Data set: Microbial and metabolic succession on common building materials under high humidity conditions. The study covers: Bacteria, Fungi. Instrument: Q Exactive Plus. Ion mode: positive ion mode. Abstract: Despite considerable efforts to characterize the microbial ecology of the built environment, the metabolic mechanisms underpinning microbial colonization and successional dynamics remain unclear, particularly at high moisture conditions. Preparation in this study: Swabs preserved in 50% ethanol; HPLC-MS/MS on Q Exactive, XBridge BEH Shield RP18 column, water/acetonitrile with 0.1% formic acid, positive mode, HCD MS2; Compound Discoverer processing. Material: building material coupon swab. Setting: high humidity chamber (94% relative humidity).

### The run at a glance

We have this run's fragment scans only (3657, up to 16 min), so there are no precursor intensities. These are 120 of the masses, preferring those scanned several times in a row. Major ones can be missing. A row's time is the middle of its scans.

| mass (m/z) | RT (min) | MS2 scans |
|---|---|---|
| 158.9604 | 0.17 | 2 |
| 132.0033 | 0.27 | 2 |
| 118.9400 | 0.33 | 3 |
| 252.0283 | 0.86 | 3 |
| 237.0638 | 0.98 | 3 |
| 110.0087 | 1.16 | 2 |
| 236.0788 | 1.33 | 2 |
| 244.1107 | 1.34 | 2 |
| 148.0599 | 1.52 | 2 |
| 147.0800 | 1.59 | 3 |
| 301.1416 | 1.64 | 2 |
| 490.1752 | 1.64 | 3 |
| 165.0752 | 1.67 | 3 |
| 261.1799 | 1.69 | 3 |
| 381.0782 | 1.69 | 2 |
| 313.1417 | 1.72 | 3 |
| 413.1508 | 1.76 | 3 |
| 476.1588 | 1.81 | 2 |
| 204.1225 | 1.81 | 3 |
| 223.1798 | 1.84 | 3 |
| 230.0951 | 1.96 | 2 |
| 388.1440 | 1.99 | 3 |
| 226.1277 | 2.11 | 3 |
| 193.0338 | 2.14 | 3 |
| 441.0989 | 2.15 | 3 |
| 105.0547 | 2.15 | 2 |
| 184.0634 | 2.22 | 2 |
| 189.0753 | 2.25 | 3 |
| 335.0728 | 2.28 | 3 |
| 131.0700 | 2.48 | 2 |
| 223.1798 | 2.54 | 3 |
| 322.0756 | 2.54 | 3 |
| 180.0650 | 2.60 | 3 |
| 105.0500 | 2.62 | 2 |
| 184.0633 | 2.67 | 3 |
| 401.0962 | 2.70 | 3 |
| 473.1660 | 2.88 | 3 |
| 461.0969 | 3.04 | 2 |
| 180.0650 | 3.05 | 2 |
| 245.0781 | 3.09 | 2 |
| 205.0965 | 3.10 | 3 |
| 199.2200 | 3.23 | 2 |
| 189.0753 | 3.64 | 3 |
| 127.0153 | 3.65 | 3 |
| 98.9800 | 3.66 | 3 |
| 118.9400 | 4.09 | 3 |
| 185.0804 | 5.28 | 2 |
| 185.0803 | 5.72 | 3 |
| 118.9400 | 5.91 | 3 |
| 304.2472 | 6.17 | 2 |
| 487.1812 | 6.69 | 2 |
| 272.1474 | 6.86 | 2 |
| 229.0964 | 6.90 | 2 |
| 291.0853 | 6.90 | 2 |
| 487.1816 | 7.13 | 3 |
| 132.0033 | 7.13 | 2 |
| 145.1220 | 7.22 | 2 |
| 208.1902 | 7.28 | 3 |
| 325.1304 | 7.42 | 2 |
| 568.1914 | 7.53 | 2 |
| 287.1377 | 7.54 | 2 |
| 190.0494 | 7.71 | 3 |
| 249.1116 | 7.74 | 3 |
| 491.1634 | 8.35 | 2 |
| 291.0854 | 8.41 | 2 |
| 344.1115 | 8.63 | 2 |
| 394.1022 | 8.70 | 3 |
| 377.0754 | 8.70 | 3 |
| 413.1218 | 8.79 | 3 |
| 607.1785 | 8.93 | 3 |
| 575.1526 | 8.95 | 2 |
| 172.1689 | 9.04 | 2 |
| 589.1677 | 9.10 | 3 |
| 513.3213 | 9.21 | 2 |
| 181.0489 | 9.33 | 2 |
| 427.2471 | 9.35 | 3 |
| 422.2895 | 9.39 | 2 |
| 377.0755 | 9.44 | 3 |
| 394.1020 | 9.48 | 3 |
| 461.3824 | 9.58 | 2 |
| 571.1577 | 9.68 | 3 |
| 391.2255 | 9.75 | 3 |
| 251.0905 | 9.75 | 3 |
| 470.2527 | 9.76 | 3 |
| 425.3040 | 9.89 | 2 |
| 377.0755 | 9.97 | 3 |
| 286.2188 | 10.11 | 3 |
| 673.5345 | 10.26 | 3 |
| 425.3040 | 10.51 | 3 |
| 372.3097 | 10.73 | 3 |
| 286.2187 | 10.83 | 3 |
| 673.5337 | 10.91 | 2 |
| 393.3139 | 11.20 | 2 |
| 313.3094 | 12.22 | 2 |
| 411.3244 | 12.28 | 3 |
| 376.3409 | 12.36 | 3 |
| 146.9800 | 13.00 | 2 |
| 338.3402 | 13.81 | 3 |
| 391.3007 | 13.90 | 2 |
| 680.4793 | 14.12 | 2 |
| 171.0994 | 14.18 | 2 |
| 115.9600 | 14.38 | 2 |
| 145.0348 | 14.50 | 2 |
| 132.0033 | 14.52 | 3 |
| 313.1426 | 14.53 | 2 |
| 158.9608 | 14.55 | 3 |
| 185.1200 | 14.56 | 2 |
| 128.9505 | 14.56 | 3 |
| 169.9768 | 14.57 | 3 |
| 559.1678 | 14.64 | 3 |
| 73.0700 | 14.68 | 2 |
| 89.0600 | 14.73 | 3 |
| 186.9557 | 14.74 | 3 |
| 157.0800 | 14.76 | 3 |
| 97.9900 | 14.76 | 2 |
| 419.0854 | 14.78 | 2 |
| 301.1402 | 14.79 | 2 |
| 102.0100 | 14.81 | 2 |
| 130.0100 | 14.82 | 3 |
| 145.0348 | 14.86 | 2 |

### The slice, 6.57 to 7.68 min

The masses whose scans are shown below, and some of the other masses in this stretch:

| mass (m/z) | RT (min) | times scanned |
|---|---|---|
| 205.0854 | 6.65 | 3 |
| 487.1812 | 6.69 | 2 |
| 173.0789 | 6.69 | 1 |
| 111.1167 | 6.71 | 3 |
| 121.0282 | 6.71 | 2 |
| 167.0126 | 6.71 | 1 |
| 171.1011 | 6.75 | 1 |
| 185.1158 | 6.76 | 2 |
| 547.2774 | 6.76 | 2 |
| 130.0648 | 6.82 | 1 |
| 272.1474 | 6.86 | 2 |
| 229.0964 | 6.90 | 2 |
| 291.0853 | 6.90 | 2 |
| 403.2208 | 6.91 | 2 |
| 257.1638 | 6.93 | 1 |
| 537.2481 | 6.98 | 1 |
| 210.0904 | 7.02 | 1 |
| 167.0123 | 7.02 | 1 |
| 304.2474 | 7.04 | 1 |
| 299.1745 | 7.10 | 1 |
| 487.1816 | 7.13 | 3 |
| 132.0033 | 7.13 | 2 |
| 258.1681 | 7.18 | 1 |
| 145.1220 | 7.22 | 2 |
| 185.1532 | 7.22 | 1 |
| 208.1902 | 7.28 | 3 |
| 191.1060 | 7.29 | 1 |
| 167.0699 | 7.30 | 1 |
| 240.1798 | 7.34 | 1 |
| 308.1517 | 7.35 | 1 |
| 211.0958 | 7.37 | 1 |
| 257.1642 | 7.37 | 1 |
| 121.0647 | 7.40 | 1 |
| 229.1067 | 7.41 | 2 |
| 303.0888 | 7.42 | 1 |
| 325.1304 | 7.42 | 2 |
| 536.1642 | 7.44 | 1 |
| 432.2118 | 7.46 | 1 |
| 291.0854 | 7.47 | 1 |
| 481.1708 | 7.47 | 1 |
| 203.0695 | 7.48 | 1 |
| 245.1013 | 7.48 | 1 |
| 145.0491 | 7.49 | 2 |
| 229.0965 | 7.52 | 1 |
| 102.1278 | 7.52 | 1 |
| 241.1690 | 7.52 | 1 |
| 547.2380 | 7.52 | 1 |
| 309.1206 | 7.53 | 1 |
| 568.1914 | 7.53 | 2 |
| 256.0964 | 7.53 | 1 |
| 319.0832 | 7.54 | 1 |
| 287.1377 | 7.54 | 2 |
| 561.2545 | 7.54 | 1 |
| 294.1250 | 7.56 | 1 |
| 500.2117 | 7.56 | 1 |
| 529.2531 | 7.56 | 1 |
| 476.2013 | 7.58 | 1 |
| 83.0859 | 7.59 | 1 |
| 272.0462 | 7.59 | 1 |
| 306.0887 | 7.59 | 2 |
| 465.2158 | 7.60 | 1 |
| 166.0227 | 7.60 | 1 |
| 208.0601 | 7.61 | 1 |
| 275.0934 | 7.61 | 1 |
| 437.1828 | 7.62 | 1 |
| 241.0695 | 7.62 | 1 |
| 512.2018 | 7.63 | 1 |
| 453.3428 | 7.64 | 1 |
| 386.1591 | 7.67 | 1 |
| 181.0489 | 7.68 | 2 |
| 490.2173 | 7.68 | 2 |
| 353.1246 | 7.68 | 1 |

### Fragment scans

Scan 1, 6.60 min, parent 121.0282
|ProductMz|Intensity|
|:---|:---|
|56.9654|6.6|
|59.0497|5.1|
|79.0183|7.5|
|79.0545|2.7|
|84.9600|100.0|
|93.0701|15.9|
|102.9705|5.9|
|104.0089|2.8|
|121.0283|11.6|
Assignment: The ion is C7H5O2+. May be an in-source fragment. Some main peaks are unassigned, so the spectrum may be mixed.

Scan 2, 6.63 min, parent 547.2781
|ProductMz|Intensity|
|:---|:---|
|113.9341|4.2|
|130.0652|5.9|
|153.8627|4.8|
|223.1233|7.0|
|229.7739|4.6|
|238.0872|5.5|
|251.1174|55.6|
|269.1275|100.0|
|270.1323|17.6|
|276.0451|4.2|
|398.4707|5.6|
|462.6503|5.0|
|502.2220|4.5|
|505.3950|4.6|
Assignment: Low-mass fragments fit 130.0652 C9H8N+. Formula candidates: C32H39N2O6+, score 0.31. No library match.

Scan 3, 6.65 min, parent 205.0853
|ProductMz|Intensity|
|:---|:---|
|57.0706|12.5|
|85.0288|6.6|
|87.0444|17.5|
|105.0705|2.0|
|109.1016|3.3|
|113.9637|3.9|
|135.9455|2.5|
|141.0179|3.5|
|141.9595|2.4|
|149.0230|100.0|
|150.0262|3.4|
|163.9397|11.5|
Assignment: Mass differences fit C4H8 to 149.0230. Tentatively Monobutyl phthalate, CCCCOC(=O)c1ccccc1C(=O)O (C12H14O4, [M+H-H2O]+). Confidence 0.65.
Ranked candidates for C12H14O4 [M+H-H2O]+:
Monobutyl phthalate, CCCCOC(=O)c1ccccc1C(=O)O: 0.65
none of these: 0.35

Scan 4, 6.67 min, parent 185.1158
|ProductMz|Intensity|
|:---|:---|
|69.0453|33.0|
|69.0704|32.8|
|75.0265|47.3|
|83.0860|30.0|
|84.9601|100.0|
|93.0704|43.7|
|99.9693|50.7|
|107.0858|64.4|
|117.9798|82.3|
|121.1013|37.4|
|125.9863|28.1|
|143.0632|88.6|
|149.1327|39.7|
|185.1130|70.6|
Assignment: Mass differences fit CH2O2 + H2O to 121.1013. Low-mass fragments fit 121.1013 C9H13+, 107.0858 C8H11+, 83.0860 C6H11+. No formula scored well. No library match.

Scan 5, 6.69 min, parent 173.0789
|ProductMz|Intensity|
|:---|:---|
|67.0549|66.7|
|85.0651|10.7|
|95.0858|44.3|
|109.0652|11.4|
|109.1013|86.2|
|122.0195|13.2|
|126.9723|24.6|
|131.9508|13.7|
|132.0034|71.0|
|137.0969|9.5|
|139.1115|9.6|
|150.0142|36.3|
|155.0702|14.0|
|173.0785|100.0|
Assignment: Tentative composition C6H14NaO4+. This spectrum alone may not be enough to confirm it. Some main peaks are unassigned, so the spectrum may be mixed.

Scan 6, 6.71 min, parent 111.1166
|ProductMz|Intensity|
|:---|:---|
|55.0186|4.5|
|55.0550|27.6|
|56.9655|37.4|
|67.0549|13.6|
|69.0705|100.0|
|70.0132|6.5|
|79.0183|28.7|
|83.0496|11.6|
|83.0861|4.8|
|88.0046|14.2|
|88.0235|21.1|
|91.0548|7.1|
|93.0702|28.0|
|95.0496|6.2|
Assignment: Mass differences fit C3H6 to 69.0705, C4H8 to 55.0550. The ion is C8H15+. This scan alone may not settle the call. Confidence 0.98.

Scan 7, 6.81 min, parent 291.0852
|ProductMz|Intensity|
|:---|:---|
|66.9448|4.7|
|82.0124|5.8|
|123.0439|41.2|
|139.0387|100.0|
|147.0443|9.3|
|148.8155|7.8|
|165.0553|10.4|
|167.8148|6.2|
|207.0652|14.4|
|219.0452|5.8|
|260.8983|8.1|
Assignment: Assigned ions: 207.0652 C11H11O4+, 139.0387 C7H7O3+, 123.0439 C7H7O2+. Level 2: epicatechin | C15H14O6 | [M+H]+ | Oc1cc(O)c2c(c1)OC(c1ccc(O)c(O)c1)C(O)C2 The isomer 3`,4,4`,5,7-Pentahydroxyflavan (Oc1cc(O)c2c(c1)OC(c1ccc(O)c(O)c1)CC2O) fits about as well. Compound class: Flavonoids.

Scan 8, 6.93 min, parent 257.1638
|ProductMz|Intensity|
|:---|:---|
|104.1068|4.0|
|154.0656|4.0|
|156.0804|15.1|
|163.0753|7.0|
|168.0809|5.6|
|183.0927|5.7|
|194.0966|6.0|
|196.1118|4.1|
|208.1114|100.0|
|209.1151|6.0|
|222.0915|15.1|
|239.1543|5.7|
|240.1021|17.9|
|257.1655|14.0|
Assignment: C16H21N2O+; most likely C16H20N2O as [M+H]+. No structure assigned. Confidence 1.00. Likely class: Ergoline and derivatives.
Ranked candidates for C16H20N2O [M+H]+:
Chanoclavine-I, CNC1Cc2c[nH]c3cccc(c23)C1C=C(C)CO: 0.45
Paliclavine, C=C(C)C(O)C1c2cccc3[nH]cc(c23)CC1NC: 0.13
Fumigaclavine B, CC1CN(C)C2Cc3c[nH]c4cccc(c34)C2C1O: 0.08
none of these: 0.34

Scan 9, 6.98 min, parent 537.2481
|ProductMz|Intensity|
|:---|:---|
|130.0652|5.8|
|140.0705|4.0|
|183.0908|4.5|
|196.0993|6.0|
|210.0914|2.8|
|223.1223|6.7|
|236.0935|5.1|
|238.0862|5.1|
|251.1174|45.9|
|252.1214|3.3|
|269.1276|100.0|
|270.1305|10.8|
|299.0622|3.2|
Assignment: The ion is C32H33N4O4+. Confidence 0.96.

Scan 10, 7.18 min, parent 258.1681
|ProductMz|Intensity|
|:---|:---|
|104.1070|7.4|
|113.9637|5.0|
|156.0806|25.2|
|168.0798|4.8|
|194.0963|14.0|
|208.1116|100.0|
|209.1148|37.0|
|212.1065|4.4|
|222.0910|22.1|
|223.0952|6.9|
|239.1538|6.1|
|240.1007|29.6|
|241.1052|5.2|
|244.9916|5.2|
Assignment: Low-mass fragments fit 104.1070 C5H14NO+. No formula scored well. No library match.

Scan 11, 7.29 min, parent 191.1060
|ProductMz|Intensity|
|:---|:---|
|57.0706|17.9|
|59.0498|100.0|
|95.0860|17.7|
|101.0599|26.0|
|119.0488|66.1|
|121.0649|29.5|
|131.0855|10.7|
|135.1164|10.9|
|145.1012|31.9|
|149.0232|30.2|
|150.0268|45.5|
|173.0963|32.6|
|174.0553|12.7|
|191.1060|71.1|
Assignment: The ion is C12H15O2+. Confidence 0.99.

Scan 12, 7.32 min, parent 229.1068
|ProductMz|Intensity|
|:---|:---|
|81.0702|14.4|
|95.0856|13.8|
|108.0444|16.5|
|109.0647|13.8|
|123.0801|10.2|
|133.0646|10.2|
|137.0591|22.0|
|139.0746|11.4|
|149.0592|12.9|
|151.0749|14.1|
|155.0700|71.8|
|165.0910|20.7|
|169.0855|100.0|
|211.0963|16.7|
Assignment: Fragment formulas: 211.0963 C11H15O4+, 169.0855 C9H13O3+, 165.0910 C10H13O2+, 155.0700 C8H11O3+, 137.0591 C8H9O2+, 81.0702 C6H9+. C11H17O5+; most likely C11H16O5 as [M+H]+. No structure assigned. Confidence 0.94.

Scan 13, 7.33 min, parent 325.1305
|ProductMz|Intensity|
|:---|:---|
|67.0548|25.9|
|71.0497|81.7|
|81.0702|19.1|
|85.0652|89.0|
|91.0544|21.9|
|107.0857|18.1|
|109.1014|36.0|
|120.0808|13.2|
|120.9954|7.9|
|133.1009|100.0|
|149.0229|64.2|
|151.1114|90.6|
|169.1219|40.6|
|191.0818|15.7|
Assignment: Low-mass fragments fit 133.1009 C10H13+, 109.1014 C8H13+, 85.0652 C5H9O+, 71.0497 C4H7O+, 67.0548 C5H7+. Formula candidates: C15H22N2O4P+, score 0.69. Top candidate: [M+H]+ of C15H21N2O4P. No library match.

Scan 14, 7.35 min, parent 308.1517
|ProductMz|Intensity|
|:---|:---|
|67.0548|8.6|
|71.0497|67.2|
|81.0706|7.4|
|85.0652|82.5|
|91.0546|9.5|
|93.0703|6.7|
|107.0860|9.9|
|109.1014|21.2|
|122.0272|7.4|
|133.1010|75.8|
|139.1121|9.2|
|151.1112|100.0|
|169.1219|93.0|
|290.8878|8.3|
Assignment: Peaks explained: 169.1219 C10H17O2+, 151.1112 C10H15O+, 133.1010 C10H13+, 109.1014 C8H13+, 85.0652 C5H9O+, 71.0497 C4H7O+. The ion is C13H26NO5S+. Confidence 0.98. Likely class: Carboxylic acids and derivatives.

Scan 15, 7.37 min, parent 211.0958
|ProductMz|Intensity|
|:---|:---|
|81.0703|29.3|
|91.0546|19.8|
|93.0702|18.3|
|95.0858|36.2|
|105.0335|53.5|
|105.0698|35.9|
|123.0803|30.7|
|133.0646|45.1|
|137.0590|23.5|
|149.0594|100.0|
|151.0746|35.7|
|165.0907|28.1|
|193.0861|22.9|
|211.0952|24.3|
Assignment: Comes out with scan 12, and together they fit one molecule, C11H16O5, as [M+H]+ there and [M+H-H2O]+ here. So this ion is probably C11H15O4+.

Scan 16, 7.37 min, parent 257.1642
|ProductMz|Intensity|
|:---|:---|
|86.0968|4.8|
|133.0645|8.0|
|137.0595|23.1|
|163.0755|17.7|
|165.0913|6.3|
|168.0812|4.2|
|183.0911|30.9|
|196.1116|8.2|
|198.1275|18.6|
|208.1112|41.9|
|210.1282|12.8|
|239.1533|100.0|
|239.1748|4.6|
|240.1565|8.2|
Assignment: Fragment formulas: 239.1533 C16H19N2+, 210.1282 C15H16N+, 208.1112 C15H14N+, 198.1275 C14H16N+, 196.1116 C14H14N+, 183.0911 C12H11N2+. C16H21N2O+; most likely C16H20N2O as [M+H]+. No structure assigned. Confidence 0.99.

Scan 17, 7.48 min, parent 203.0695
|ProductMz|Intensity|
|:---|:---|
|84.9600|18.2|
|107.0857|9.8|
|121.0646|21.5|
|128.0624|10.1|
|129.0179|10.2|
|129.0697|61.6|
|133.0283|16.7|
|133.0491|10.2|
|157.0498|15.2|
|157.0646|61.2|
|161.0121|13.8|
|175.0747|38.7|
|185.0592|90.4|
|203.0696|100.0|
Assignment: The ion is C12H11O3+. Confidence 1.00.

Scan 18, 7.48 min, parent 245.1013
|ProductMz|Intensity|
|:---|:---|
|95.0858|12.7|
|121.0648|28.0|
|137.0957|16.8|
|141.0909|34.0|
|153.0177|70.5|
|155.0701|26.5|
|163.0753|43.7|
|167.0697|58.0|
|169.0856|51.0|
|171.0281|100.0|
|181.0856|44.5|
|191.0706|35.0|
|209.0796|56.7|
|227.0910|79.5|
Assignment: C11H17O6+; most likely C11H16O6 as [M+H]+. No structure assigned. Confidence 0.94.
Ranked candidates for C11H16O6 [M+H]+:
CC(C)=CCC1(O)C(=O)OC2C(O)COC21O: 0.08
CC1(C)CC(=O)C2=C(O1)C(O)C(O)C(O)C2O: 0.05
none of these: 0.87

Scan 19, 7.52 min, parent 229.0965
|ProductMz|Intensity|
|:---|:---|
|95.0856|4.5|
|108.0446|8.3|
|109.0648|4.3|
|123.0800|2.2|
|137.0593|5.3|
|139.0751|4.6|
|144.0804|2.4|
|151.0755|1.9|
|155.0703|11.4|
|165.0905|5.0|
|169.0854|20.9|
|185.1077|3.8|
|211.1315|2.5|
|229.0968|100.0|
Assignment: Mass differences fit CO2 to 185.1077. Low-mass fragments fit 144.0804 C10H10N+, 109.0648 C7H9O+, 108.0446 C6H6NO+, 95.0856 C7H11+. No formula scored well. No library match.

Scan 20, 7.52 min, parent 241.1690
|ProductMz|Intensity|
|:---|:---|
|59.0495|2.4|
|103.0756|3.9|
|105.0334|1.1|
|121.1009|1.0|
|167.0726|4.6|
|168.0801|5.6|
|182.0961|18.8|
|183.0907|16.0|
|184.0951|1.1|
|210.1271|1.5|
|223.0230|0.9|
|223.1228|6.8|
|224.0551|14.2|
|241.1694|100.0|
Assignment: Mass differences fit C3H9N to 182.0961. C16H21N2+; most likely C16H20N2 as [M+H]+. No structure assigned. Confidence 0.88.
Ranked candidates for C16H20N2 [M+H]+:
Festuclavine, CC1CC2c3cccc4[nH]cc(c34)CC2N(C)C1: 0.29
CCCN1C2CCC1c1c([nH]c3ccccc13)C2: 0.03
none of these: 0.68

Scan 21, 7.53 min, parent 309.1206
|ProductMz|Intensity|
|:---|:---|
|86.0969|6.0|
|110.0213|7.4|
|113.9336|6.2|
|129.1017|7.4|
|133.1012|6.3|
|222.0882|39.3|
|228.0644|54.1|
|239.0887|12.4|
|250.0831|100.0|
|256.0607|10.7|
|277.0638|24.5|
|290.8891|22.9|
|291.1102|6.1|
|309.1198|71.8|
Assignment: C16H18N2NaO3+; most likely C16H18N2O3 as [M+Na]+. No structure assigned. Another ion of the same compound would help confirm this. Confidence 0.80.

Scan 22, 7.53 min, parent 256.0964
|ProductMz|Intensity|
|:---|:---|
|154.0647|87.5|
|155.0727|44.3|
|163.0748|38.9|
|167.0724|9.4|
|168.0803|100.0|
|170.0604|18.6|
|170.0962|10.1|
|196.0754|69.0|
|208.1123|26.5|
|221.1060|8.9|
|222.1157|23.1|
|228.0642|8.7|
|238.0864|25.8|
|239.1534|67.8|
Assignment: Assigned product ions: 196.0754 C13H10NO+, 168.0803 C12H10N+, 163.0748 C10H11O2+, 154.0647 C11H8N+. The ion is C15H14NO3+. Confidence 0.96.

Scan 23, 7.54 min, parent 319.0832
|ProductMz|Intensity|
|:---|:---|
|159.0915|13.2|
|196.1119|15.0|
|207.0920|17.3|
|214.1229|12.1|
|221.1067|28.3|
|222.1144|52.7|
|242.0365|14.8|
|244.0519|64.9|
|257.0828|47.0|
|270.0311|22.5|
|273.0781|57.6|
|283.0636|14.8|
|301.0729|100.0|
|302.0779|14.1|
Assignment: Mass differences fit H2O to 301.0729, CH2O2 to 273.0781, C2H5NO2 to 244.0519. Low-mass fragments fit 159.0915 C10H11N2+. Formula candidates: C16H16ClN2O3+, score 0.72; C15H16N2O4P+, score 0.12. Top candidate: [M+H]+ of C16H15ClN2O3. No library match.

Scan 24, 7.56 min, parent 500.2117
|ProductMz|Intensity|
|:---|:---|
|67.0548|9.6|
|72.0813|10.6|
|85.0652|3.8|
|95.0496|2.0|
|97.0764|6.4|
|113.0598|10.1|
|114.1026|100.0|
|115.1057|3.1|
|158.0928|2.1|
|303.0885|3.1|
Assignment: Low-mass fragments fit 114.1026 C5H12N3+, 113.0598 C6H9O2+, 97.0764 C5H9N2+, 72.0813 C4H10N+, 67.0548 C5H7+. No formula scored well. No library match.

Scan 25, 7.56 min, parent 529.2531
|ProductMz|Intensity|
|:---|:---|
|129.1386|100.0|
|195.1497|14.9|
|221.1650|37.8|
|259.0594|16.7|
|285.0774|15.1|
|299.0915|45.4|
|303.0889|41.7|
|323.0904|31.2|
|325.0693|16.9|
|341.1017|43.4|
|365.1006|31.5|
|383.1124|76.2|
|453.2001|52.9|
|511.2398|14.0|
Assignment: Low-mass fragments fit 129.1386 C7H17N2+. No formula scored well. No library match.

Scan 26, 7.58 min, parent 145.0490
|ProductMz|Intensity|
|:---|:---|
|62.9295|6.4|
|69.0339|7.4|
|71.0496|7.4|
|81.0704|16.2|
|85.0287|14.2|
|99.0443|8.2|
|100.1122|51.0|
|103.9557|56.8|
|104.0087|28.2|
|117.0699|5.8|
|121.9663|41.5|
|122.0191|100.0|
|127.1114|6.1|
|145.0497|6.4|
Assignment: Mass differences fit C2H4O2 to 85.0287. Assigned ions: 99.0443 C5H7O2+, 85.0287 C4H5O2+. The ion is C6H9O4+. Some main peaks are unassigned, so the spectrum may be mixed.

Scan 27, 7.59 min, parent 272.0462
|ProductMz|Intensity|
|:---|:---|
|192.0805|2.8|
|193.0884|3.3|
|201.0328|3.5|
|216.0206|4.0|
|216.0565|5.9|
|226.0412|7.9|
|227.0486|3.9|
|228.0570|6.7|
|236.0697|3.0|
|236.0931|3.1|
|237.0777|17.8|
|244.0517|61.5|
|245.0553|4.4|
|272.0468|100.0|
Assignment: C15H11ClNO2+; most likely C15H10ClNO2 as [M+H]+. No structure assigned. Confidence 0.84.

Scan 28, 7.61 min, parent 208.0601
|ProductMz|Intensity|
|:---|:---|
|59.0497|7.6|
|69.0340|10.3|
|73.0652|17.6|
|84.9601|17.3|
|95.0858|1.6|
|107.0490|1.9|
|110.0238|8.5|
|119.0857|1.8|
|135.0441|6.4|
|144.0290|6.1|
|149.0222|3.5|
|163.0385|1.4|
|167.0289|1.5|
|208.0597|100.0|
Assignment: Tentative composition C10H10NO4+. This scan alone may not settle the call.

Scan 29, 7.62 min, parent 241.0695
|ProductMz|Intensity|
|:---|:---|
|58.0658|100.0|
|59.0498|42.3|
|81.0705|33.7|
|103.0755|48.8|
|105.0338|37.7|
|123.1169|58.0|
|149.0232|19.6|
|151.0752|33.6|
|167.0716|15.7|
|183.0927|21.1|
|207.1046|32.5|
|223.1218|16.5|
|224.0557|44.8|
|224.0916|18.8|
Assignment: The ion is C11H13O6+. This scan alone may not settle the call.

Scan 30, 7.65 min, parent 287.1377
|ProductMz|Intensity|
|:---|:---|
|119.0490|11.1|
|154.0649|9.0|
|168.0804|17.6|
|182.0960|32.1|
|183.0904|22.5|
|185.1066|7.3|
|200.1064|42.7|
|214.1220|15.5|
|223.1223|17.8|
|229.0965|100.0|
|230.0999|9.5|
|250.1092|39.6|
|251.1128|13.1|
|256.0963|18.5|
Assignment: Elutes with scan 21, and the two masses fit one molecule, C16H18N2O3, as [M+Na]+ there and [M+H]+ here. The ion is then C16H19N2O3+.

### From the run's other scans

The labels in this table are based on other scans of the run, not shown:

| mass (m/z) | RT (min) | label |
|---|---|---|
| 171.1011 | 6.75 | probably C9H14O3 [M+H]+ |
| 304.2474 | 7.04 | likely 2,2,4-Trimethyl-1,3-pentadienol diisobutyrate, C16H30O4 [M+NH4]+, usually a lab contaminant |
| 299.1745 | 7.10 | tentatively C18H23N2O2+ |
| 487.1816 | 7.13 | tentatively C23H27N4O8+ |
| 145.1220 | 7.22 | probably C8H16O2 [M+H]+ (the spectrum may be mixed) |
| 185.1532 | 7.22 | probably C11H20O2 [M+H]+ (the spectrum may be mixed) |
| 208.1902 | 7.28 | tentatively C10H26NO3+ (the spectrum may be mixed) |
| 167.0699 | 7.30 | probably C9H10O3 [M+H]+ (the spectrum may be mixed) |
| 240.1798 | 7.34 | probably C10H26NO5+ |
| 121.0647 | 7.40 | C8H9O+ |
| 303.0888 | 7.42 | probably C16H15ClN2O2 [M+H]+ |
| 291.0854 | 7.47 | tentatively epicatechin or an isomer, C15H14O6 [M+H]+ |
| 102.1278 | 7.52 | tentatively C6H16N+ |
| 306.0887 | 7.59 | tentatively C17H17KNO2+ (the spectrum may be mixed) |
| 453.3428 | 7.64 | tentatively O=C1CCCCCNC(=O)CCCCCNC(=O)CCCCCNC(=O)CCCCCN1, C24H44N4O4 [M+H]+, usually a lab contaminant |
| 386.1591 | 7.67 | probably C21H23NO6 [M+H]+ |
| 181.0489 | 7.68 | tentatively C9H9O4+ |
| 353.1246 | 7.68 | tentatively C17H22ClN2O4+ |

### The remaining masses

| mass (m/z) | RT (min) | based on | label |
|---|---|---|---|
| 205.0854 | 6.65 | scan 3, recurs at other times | tentatively Monobutyl phthalate, C12H14O4 [M+H-H2O]+, usually a lab contaminant (perhaps background, or a peak's tail) |
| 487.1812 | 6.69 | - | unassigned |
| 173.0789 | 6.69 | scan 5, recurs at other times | tentatively C6H14NaO4+ (the spectrum may be mixed) (perhaps background, or a peak's tail) |
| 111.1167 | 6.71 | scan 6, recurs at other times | probably C8H15+ (perhaps background, or a peak's tail) |
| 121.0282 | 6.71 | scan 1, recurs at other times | probably C7H5O2+ (the spectrum may be mixed) (perhaps background, or a peak's tail) |
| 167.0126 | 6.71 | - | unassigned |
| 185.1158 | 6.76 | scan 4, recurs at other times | unassigned (perhaps background, or a peak's tail) |
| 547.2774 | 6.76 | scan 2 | unassigned |
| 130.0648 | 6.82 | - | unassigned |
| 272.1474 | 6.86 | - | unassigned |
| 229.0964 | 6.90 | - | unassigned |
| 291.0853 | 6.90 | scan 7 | putatively epicatechin or an isomer, C15H14O6 [M+H]+ |
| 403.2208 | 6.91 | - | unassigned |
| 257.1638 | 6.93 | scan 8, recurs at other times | probably C16H20N2O [M+H]+ (perhaps background, or a peak's tail) |
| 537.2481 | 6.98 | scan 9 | C32H33N4O4+ |
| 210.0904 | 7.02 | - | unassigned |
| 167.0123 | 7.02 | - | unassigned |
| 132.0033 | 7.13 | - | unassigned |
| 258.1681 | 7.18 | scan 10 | unassigned |
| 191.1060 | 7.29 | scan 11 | C12H15O2+ |
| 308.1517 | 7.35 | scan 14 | C13H26NO5S+ |
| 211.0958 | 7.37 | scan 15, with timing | probably [M+H-H2O]+ of the molecule that gives 229.1067 (C11H16O5) |
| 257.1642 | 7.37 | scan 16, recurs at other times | probably C16H20N2O [M+H]+ (perhaps background, or a peak's tail) |
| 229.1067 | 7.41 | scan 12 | probably C11H16O5 [M+H]+ |
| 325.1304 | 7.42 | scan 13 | unassigned |
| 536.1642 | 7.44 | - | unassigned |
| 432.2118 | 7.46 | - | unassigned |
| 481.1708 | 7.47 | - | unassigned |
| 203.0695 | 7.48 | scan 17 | C12H11O3+ |
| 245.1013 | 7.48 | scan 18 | probably C11H16O6 [M+H]+ |
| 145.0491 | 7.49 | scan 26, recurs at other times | probably C6H9O4+ (the spectrum may be mixed) (perhaps background, or a peak's tail) |
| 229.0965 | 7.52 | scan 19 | unassigned |
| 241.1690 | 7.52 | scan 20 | probably C16H20N2 [M+H]+ |
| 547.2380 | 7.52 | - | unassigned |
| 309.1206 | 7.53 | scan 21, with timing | probably [M+Na]+ of the molecule that gives 287.1377 (C16H18N2O3) |
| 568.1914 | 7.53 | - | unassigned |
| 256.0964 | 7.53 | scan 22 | C15H14NO3+ |
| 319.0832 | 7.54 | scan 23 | unassigned |
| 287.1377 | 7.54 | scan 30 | probably C16H18N2O3 [M+H]+ |
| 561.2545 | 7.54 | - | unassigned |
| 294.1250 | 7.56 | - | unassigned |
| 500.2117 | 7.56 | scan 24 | unassigned |
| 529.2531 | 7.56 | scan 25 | unassigned |
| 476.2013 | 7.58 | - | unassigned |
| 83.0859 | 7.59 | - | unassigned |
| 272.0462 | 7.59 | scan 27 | probably C15H10ClNO2 [M+H]+ |
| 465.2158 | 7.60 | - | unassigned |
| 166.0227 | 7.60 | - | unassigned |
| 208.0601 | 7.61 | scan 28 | tentatively C10H10NO4+ |
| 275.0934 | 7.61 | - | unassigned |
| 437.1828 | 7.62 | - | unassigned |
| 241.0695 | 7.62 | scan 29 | probably C11H13O6+ |
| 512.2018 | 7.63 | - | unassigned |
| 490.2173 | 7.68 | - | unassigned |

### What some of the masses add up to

- At 7.41 min, 2 masses probably come from one molecule, C11H16O5: 229.1067 [M+H]+ and 211.0958 [M+H-H2O]+.
- At 7.54 min, 2 masses probably come from one molecule, C16H18N2O3: 287.1377 [M+H]+ and 309.1206 [M+Na]+.